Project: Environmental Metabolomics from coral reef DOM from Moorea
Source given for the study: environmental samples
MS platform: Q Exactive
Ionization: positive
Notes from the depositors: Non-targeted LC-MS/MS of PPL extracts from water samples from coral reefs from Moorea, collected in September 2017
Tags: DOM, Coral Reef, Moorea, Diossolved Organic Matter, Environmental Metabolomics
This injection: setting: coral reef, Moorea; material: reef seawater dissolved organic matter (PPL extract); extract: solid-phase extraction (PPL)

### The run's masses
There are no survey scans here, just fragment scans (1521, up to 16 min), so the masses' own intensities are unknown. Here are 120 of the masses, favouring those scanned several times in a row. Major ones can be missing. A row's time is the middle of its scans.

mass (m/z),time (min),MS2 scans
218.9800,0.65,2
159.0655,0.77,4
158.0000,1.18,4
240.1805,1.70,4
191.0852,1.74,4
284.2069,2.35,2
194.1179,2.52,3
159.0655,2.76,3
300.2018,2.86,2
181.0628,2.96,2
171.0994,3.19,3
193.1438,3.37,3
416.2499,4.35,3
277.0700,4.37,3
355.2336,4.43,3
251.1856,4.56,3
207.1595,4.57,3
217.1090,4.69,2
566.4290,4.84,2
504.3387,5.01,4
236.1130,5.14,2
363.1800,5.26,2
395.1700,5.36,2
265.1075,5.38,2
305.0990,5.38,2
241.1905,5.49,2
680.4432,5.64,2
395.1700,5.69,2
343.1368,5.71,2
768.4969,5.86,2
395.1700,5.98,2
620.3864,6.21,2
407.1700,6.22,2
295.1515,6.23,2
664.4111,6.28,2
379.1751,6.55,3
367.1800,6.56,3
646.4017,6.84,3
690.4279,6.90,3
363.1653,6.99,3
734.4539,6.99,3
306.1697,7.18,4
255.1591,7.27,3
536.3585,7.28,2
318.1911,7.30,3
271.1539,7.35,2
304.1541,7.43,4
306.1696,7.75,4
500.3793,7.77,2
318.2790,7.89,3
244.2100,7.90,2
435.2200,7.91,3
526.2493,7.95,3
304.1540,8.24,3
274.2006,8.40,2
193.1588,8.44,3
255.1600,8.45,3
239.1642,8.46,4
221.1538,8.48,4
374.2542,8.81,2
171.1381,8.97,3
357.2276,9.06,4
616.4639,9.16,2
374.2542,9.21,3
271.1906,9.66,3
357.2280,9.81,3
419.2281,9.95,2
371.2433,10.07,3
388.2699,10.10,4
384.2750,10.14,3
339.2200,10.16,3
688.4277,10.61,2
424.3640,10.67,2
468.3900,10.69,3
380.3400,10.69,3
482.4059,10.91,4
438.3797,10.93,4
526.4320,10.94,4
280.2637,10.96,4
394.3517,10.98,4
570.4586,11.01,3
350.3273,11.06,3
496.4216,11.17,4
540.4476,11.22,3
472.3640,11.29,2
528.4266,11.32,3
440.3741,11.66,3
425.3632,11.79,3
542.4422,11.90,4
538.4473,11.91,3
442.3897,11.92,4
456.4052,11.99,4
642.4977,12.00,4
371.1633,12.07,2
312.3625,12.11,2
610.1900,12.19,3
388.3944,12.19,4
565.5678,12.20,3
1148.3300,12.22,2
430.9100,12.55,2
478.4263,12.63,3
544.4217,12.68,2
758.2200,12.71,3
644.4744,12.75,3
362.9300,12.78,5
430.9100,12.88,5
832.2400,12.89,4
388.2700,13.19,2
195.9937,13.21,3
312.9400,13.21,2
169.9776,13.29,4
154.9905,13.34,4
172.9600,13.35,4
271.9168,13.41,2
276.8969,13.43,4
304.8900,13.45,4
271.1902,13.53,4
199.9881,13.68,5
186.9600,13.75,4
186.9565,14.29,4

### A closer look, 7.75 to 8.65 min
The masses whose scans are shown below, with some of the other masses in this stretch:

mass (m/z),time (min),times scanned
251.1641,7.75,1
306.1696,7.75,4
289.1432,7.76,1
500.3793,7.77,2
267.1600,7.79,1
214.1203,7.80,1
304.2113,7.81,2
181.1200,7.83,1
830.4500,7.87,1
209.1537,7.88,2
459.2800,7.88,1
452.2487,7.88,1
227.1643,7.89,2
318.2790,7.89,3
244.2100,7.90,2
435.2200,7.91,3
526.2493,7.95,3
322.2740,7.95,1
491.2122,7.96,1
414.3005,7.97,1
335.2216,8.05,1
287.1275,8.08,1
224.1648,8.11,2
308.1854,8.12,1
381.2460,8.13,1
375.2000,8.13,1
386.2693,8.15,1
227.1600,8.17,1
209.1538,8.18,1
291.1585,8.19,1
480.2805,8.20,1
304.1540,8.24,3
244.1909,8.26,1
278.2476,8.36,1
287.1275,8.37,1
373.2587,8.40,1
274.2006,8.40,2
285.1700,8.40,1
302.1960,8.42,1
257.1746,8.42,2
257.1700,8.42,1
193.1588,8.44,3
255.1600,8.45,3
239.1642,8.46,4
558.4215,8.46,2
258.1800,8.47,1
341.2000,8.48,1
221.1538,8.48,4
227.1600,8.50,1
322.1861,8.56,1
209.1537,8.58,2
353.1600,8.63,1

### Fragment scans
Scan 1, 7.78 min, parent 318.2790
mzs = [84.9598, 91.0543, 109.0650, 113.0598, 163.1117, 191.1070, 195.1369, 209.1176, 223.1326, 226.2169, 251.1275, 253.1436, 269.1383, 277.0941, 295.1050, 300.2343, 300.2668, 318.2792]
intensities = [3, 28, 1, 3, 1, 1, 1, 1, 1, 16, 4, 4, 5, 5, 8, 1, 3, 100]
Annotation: Likely formula C21H36NO ([M]+, ion C21H36NO+). Class: Benzene and substituted derivatives. This scan alone may not settle the call.
Peak formulas, by exact mass:
318.2792 = C21H36NO+ (precursor)
226.2169 = C14H28NO+
163.1117 = C11H15O+
91.0543 = C7H7+
Possible structures for C21H36NO [M]+ (probability):
16% CCCCCCC(=O)CCCCC[N+](C)(C)Cc1ccccc1 (in silico)
84% other

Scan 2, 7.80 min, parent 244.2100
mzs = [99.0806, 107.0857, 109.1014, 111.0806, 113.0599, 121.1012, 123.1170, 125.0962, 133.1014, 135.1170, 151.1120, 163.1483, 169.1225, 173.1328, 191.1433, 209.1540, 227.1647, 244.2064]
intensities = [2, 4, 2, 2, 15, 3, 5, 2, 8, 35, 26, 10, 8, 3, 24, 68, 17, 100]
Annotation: Formula: undetermined. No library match.

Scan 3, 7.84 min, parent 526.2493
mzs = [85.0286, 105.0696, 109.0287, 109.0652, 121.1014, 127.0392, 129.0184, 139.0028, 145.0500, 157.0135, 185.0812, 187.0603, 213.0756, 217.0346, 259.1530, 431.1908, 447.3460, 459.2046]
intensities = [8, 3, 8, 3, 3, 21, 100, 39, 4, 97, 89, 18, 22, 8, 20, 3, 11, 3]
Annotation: Likely formula C22H36O13 ([M+NH4]+, ion C22H40NO13+).
Peak formulas, by exact mass:
217.0346 = C8H9O7+
213.0756 = C10H13O5+
187.0603 = C8H11O5+
185.0812 = C9H13O4+
157.0135 = C6H5O5+
145.0500 = C6H9O4+
129.0184 = C5H5O4+
127.0392 = C6H7O3+
109.0287 = C6H5O2+
85.0286 = C4H5O2+

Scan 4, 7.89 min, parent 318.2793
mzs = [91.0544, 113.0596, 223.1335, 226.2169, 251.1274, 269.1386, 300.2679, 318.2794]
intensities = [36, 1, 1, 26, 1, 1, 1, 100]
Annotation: The ion is C21H36NO+. Class: Benzene and substituted derivatives.
Peak formulas, by exact mass:
318.2794 = C21H36NO+ (precursor)
226.2169 = C14H28NO+
91.0544 = C7H7+

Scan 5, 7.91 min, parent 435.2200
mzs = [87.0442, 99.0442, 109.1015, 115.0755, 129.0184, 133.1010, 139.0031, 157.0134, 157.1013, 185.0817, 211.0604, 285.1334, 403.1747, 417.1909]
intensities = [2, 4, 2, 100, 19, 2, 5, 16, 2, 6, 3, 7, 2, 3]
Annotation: Likely formula C20H34O10 ([M+H]+, ion C20H35O10+). Class: Carboxylic acids and derivatives.
Peak formulas, by exact mass:
285.1334 = C14H21O6+
185.0817 = C9H13O4+
157.0134 = C6H5O5+
129.0184 = C5H5O4+
115.0755 = C6H11O2+

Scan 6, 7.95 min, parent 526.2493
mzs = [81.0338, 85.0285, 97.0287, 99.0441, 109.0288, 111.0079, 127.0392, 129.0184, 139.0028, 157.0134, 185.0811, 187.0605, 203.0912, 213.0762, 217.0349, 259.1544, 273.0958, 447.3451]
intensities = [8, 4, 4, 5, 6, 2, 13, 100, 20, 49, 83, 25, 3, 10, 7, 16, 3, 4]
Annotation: Likely formula C22H36O13 ([M+NH4]+, ion C22H40NO13+).
Peak formulas, by exact mass:
259.1544 = C13H23O5+
217.0349 = C8H9O7+
213.0762 = C10H13O5+
187.0605 = C8H11O5+
185.0811 = C9H13O4+
157.0134 = C6H5O5+
129.0184 = C5H5O4+
127.0392 = C6H7O3+
109.0288 = C6H5O2+
99.0441 = C5H7O2+
97.0287 = C5H5O2+
81.0338 = C5H5O+

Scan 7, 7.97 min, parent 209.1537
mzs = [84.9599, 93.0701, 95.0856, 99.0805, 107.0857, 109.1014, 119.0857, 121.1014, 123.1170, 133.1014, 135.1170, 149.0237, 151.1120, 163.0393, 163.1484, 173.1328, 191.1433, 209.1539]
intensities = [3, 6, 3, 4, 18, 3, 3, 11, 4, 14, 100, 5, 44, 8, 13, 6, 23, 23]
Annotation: The ion is C13H21O2+.
Peak formulas, by exact mass:
209.1539 = C13H21O2+ (precursor)
191.1433 = C13H19O+
173.1328 = C13H17+
163.1484 = C12H19+
151.1120 = C10H15O+
135.1170 = C10H15+
133.1014 = C10H13+
121.1014 = C9H13+
107.0857 = C8H11+
93.0701 = C7H9+

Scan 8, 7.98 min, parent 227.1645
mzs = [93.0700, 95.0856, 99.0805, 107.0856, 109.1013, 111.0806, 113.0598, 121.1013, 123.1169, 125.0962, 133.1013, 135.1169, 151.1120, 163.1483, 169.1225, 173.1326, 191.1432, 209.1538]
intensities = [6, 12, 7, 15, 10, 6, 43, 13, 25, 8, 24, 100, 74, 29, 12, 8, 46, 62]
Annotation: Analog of Loliolide (CC1(C)CC(O)CC2(C)OC(=O)C=C12); mass difference +30.0470, +C2H6. (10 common, 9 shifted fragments) Likely C13H22O3, observed as [M+H]+. The formula is firmer than the structure.
Peak formulas, by exact mass:
209.1538 = C13H21O2+
191.1432 = C13H19O+
173.1326 = C13H17+
169.1225 = C10H17O2+
163.1483 = C12H19+
151.1120 = C10H15O+
135.1169 = C10H15+
133.1013 = C10H13+
125.0962 = C8H13O+
123.1169 = C9H15+
121.1013 = C9H13+
113.0598 = C6H9O2+
109.1013 = C8H13+
107.0856 = C8H11+
95.0856 = C7H11+
93.0700 = C7H9+

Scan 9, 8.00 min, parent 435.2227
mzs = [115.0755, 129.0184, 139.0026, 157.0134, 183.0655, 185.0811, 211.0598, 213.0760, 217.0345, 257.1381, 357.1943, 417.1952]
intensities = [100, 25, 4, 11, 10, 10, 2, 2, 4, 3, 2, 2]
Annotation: Likely formula C20H34O10 ([M+H]+, ion C20H35O10+). Class: Carboxylic acids and derivatives.
Peak formulas, by exact mass:
185.0811 = C9H13O4+
183.0655 = C9H11O4+
157.0134 = C6H5O5+
129.0184 = C5H5O4+
115.0755 = C6H11O2+

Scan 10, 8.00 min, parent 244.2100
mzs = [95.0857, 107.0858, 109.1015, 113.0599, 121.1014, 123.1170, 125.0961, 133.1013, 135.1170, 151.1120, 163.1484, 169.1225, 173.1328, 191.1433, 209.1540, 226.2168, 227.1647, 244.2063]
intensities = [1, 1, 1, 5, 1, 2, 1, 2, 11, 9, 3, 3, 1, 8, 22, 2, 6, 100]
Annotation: Formula: undetermined. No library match.

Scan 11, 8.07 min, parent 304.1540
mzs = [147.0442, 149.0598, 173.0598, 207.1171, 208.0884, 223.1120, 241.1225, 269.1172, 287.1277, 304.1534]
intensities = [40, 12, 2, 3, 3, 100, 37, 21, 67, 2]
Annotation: Likely formula C17H18O4 ([M+NH4]+, ion C17H22NO4+).
Peak formulas, by exact mass:
304.1534 = C17H22NO4+ (precursor)
287.1277 = C17H19O4+
269.1172 = C17H17O3+
241.1225 = C16H17O2+
223.1120 = C16H15O+
149.0598 = C9H9O2+
147.0442 = C9H7O2+

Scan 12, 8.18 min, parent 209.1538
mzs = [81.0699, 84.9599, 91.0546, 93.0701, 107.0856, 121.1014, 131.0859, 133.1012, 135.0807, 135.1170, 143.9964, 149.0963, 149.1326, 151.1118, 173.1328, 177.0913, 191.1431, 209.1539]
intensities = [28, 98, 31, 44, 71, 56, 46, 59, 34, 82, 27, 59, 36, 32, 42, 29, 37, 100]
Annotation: The ion is C13H21O2+.
Peak formulas, by exact mass:
209.1539 = C13H21O2+ (precursor)
191.1431 = C13H19O+
173.1328 = C13H17+
151.1118 = C10H15O+
149.1326 = C11H17+
149.0963 = C10H13O+
135.1170 = C10H15+
135.0807 = C9H11O+
133.1012 = C10H13+
131.0859 = C10H11+
121.1014 = C9H13+
107.0856 = C8H11+
93.0701 = C7H9+
91.0546 = C7H7+
81.0699 = C6H9+

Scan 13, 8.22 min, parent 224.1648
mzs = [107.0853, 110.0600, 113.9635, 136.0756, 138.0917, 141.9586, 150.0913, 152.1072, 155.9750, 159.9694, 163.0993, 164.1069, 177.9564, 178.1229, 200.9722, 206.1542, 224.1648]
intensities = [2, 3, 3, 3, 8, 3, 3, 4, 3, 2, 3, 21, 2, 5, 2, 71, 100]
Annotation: Likely formula C13H21NO2 ([M+H]+, ion C13H22NO2+).
Peak formulas, by exact mass:
224.1648 = C13H22NO2+ (precursor)
206.1542 = C13H20NO+
178.1229 = C11H16NO+
164.1069 = C10H14NO+
152.1072 = C9H14NO+
150.0913 = C9H12NO+
138.0917 = C8H12NO+
110.0600 = C6H8NO+

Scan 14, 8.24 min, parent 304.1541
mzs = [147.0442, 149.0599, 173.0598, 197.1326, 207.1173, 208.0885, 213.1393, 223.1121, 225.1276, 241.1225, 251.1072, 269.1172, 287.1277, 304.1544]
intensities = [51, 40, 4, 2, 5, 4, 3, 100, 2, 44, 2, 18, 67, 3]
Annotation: Likely formula C17H18O4 ([M+NH4]+, ion C17H22NO4+).
Peak formulas, by exact mass:
304.1544 = C17H22NO4+ (precursor)
287.1277 = C17H19O4+
269.1172 = C17H17O3+
241.1225 = C16H17O2+
223.1121 = C16H15O+
207.1173 = C16H15+
173.0598 = C11H9O2+
149.0599 = C9H9O2+
147.0442 = C9H7O2+

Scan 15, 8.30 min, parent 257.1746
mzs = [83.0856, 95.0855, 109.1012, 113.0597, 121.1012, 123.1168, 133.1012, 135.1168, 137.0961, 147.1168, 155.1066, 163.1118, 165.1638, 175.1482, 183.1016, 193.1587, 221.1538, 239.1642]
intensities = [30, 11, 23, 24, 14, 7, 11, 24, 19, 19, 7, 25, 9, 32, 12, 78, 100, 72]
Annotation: Likely formula C14H24O4 ([M+H]+, ion C14H25O4+). Class: Fatty Acyls.
Peak formulas, by exact mass:
239.1642 = C14H23O3+
221.1538 = C14H21O2+
193.1587 = C13H21O+
183.1016 = C10H15O3+
175.1482 = C13H19+
165.1638 = C12H21+
163.1118 = C11H15O+
155.1066 = C9H15O2+
147.1168 = C11H15+
137.0961 = C9H13O+
135.1168 = C10H15+
133.1012 = C10H13+
123.1168 = C9H15+
121.1012 = C9H13+
113.0597 = C6H9O2+
109.1012 = C8H13+
95.0855 = C7H11+
83.0856 = C6H11+

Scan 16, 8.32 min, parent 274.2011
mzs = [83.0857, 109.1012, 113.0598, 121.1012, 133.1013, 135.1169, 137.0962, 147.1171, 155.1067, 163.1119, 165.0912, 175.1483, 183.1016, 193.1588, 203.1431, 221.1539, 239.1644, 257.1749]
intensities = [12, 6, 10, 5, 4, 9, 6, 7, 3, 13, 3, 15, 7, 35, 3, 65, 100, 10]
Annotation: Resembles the [M+NH4]+ spectrum of 3-(5,6-dihydroxyheptyl)-4-methyl-2H-furan-5-one (CC1=C(CCCCC(O)C(C)O)COC1=O, m/z 246.1700); the precursor differs by +C2H4. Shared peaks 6, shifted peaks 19. So [M+NH4]+ of C14H24O4. Treat the relationship as a lead only.
Peak formulas, by exact mass:
257.1749 = C14H25O4+
239.1644 = C14H23O3+
221.1539 = C14H21O2+
203.1431 = C14H19O+
193.1588 = C13H21O+
175.1483 = C13H19+
163.1119 = C11H15O+
147.1171 = C11H15+
137.0962 = C9H13O+
135.1169 = C10H15+
133.1013 = C10H13+
121.1012 = C9H13+
109.1012 = C8H13+

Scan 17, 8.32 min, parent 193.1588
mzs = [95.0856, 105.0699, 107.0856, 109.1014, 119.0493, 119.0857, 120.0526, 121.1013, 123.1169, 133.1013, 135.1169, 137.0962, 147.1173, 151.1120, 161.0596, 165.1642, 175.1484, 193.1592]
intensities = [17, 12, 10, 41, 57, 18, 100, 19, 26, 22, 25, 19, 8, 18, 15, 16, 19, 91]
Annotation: The ion is C13H21O+.
Peak formulas, by exact mass:
193.1592 = C13H21O+ (precursor)
175.1484 = C13H19+
165.1642 = C12H21+
151.1120 = C10H15O+
147.1173 = C11H15+
137.0962 = C9H13O+
135.1169 = C10H15+
133.1013 = C10H13+
123.1169 = C9H15+
121.1013 = C9H13+
119.0857 = C9H11+
109.1014 = C8H13+
107.0856 = C8H11+
105.0699 = C8H9+
95.0856 = C7H11+

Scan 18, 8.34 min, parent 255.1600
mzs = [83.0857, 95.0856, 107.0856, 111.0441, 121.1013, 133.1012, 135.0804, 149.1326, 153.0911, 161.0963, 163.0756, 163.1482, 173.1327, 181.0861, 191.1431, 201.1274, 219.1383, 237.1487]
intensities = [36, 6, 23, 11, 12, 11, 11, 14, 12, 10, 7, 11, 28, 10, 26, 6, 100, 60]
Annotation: Likely formula C14H22O4 ([M+H]+, ion C14H23O4+).
Peak formulas, by exact mass:
237.1487 = C14H21O3+
219.1383 = C14H19O2+
201.1274 = C14H17O+
191.1431 = C13H19O+
181.0861 = C10H13O3+
173.1327 = C13H17+
163.1482 = C12H19+
161.0963 = C11H13O+
153.0911 = C9H13O2+
149.1326 = C11H17+
135.0804 = C9H11O+
133.1012 = C10H13+
121.1013 = C9H13+
111.0441 = C6H7O2+
107.0856 = C8H11+
95.0856 = C7H11+
83.0857 = C6H11+

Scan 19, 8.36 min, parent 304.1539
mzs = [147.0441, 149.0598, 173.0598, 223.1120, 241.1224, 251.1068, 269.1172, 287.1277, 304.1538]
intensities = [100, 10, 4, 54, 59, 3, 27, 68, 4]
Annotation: Likely formula C17H18O4 ([M+NH4]+, ion C17H22NO4+).
Peak formulas, by exact mass:
304.1538 = C17H22NO4+ (precursor)
287.1277 = C17H19O4+
269.1172 = C17H17O3+
241.1224 = C16H17O2+
223.1120 = C16H15O+
173.0598 = C11H9O2+
149.0598 = C9H9O2+
147.0441 = C9H7O2+

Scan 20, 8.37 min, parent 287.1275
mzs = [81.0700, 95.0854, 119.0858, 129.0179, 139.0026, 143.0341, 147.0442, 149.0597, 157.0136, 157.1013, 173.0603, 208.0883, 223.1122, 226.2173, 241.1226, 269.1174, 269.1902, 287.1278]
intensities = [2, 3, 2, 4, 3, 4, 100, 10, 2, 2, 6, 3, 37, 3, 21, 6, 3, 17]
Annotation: The ion is C17H19O4+.
Peak formulas, by exact mass:
287.1278 = C17H19O4+ (precursor)
269.1174 = C17H17O3+
241.1226 = C16H17O2+
223.1122 = C16H15O+
173.0603 = C11H9O2+
149.0597 = C9H9O2+
147.0442 = C9H7O2+

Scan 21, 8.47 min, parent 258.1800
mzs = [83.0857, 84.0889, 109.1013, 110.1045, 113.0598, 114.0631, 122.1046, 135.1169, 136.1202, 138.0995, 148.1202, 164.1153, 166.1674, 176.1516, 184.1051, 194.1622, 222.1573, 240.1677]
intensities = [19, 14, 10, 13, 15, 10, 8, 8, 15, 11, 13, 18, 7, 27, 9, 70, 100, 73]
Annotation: By mass alone: 109.1013 C8H13+, 83.0857 C6H11+. Formula: undetermined. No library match.

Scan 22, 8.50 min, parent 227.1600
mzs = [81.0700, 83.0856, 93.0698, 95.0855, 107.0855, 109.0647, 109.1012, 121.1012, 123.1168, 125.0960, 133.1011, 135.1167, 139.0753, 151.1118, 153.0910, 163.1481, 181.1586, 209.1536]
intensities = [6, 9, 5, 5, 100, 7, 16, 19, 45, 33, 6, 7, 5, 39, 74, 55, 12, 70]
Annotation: Formula: undetermined. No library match.

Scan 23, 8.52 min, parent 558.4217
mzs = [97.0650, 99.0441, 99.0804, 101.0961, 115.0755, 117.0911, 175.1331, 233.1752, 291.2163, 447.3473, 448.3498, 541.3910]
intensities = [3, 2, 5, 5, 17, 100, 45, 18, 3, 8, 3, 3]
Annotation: [M+NH4]+ of C27H56O10; best candidate, uncertain: PPG (9), CC(O)COC(C)COC(C)COC(C)COC(C)COC(C)COC(C)COC(C)COC(C)CO. Class: Organooxygen compounds.
Peak formulas, by exact mass:
233.1752 = C12H25O4+
175.1331 = C9H19O3+
117.0911 = C6H13O2+
115.0755 = C6H11O2+
101.0961 = C6H13O+
99.0804 = C6H11O+
Possible structures for C27H56O10 [M+NH4]+ (probability):
67% PPG (9), CC(O)COC(C)COC(C)COC(C)COC(C)COC(C)COC(C)COC(C)COC(C)CO
33% other

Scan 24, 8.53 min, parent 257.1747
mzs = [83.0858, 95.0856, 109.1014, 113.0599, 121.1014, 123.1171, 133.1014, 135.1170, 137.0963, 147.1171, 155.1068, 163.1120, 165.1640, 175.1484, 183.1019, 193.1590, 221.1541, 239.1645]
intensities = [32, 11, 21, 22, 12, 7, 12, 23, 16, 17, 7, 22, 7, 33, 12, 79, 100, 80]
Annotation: Likely formula C14H24O4 ([M+H]+, ion C14H25O4+). Class: Fatty Acyls.
Peak formulas, by exact mass:
239.1645 = C14H23O3+
221.1541 = C14H21O2+
193.1590 = C13H21O+
183.1019 = C10H15O3+
175.1484 = C13H19+
165.1640 = C12H21+
163.1120 = C11H15O+
155.1068 = C9H15O2+
147.1171 = C11H15+
137.0963 = C9H13O+
135.1170 = C10H15+
133.1014 = C10H13+
123.1171 = C9H15+
121.1014 = C9H13+
113.0599 = C6H9O2+
109.1014 = C8H13+
95.0856 = C7H11+
83.0858 = C6H11+

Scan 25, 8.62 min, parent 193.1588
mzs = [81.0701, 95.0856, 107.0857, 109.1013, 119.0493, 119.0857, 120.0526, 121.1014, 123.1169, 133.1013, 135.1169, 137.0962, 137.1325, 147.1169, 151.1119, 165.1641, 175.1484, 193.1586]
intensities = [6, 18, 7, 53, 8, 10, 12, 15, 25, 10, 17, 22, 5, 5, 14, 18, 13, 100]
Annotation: The ion is C13H21O+.
Peak formulas, by exact mass:
193.1586 = C13H21O+ (precursor)
175.1484 = C13H19+
165.1641 = C12H21+
151.1119 = C10H15O+
147.1169 = C11H15+
137.1325 = C10H17+
137.0962 = C9H13O+
135.1169 = C10H15+
133.1013 = C10H13+
123.1169 = C9H15+
121.1014 = C9H13+
119.0857 = C9H11+
109.1013 = C8H13+
107.0857 = C8H11+
95.0856 = C7H11+
81.0701 = C6H9+

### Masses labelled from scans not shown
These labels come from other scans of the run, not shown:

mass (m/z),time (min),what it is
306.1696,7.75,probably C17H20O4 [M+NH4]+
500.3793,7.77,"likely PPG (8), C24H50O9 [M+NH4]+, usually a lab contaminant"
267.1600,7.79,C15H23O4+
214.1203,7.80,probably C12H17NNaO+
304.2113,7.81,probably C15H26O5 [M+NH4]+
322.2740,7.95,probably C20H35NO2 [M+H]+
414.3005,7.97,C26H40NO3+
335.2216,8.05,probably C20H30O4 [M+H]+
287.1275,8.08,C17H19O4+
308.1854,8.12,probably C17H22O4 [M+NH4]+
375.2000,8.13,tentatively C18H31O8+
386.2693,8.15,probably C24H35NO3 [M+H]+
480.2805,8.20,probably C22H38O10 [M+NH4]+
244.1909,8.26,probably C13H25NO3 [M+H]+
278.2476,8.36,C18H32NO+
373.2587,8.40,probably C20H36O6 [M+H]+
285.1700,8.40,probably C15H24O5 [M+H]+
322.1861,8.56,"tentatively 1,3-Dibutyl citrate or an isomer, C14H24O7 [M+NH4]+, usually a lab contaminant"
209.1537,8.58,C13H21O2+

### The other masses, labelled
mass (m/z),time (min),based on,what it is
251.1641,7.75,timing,probably [M+H-2H2O]+ of the molecule that gives 304.2113 (C15H26O5)
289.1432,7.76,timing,probably [M+H]+ of the molecule that gives 306.1696 (C17H20O4)
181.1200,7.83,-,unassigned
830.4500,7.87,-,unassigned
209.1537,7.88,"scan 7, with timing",probably [M+H-H2O]+ of the molecule that gives 227.1643 (C13H22O3)
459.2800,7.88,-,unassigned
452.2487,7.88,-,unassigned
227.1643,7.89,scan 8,probably C13H22O3 [M+H]+
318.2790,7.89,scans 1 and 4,probably C21H36NO [M]+
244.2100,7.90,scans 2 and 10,unassigned
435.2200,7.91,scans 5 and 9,probably C20H34O10 [M+H]+
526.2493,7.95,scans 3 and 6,probably C22H36O13 [M+NH4]+
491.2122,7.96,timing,probably [M+H-H2O]+ of the molecule that gives 526.2493 (C22H36O13)
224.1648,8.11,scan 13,probably C13H21NO2 [M+H]+
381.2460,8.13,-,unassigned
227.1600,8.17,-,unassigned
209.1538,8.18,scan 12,C13H21O2+
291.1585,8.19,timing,probably [M+H]+ of the molecule that gives 308.1854 (C17H22O4)
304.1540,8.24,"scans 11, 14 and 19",probably C17H18O4 [M+NH4]+
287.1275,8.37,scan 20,C17H19O4+
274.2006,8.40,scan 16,probably C14H24O4 [M+NH4]+
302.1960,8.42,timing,probably [M+NH4]+ of the molecule that gives 285.1700 (C15H24O5)
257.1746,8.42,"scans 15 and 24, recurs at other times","probably C14H24O4 [M+H]+ (perhaps background, or a peak's tail)"
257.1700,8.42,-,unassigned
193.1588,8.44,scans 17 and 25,C13H21O+
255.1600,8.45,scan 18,probably C14H22O4 [M+H]+
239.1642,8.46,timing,probably [M+H-H2O]+ of the molecule that gives 274.2006 (C14H24O4)
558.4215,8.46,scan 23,"tentatively PPG (9), C27H56O10 [M+NH4]+, usually a lab contaminant"
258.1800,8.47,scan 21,unassigned
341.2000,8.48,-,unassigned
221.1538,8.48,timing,probably [M+H-2H2O]+ of the molecule that gives 274.2006 (C14H24O4)
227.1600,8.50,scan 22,unassigned
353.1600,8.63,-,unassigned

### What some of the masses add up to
- At 7.75 min, 2 masses probably come from one molecule, C17H20O4: 306.1696 [M+NH4]+ and 289.1432 [M+H]+.
- At 7.81 min, 2 masses probably come from one molecule, C15H26O5: 304.2113 [M+NH4]+ and 251.1641 [M+H-2H2O]+.
- At 7.89 min, 2 masses probably come from one molecule, C13H22O3: 227.1643 [M+H]+ and 209.1537 [M+H-H2O]+.
- At 7.95 min, 2 masses probably come from one molecule, C22H36O13: 526.2493 [M+NH4]+ and 491.2122 [M+H-H2O]+.
- At 8.12 min, 2 masses probably come from one molecule, C17H22O4: 308.1854 [M+NH4]+ and 291.1585 [M+H]+.
- At 8.40 min, 3 masses probably come from one molecule, C14H24O4: 274.2006 [M+NH4]+, 239.1642 [M+H-H2O]+ and 221.1538 [M+H-2H2O]+.
- At 8.40 min, 2 masses probably come from one molecule, C15H24O5: 285.1700 [M+H]+ and 302.1960 [M+NH4]+.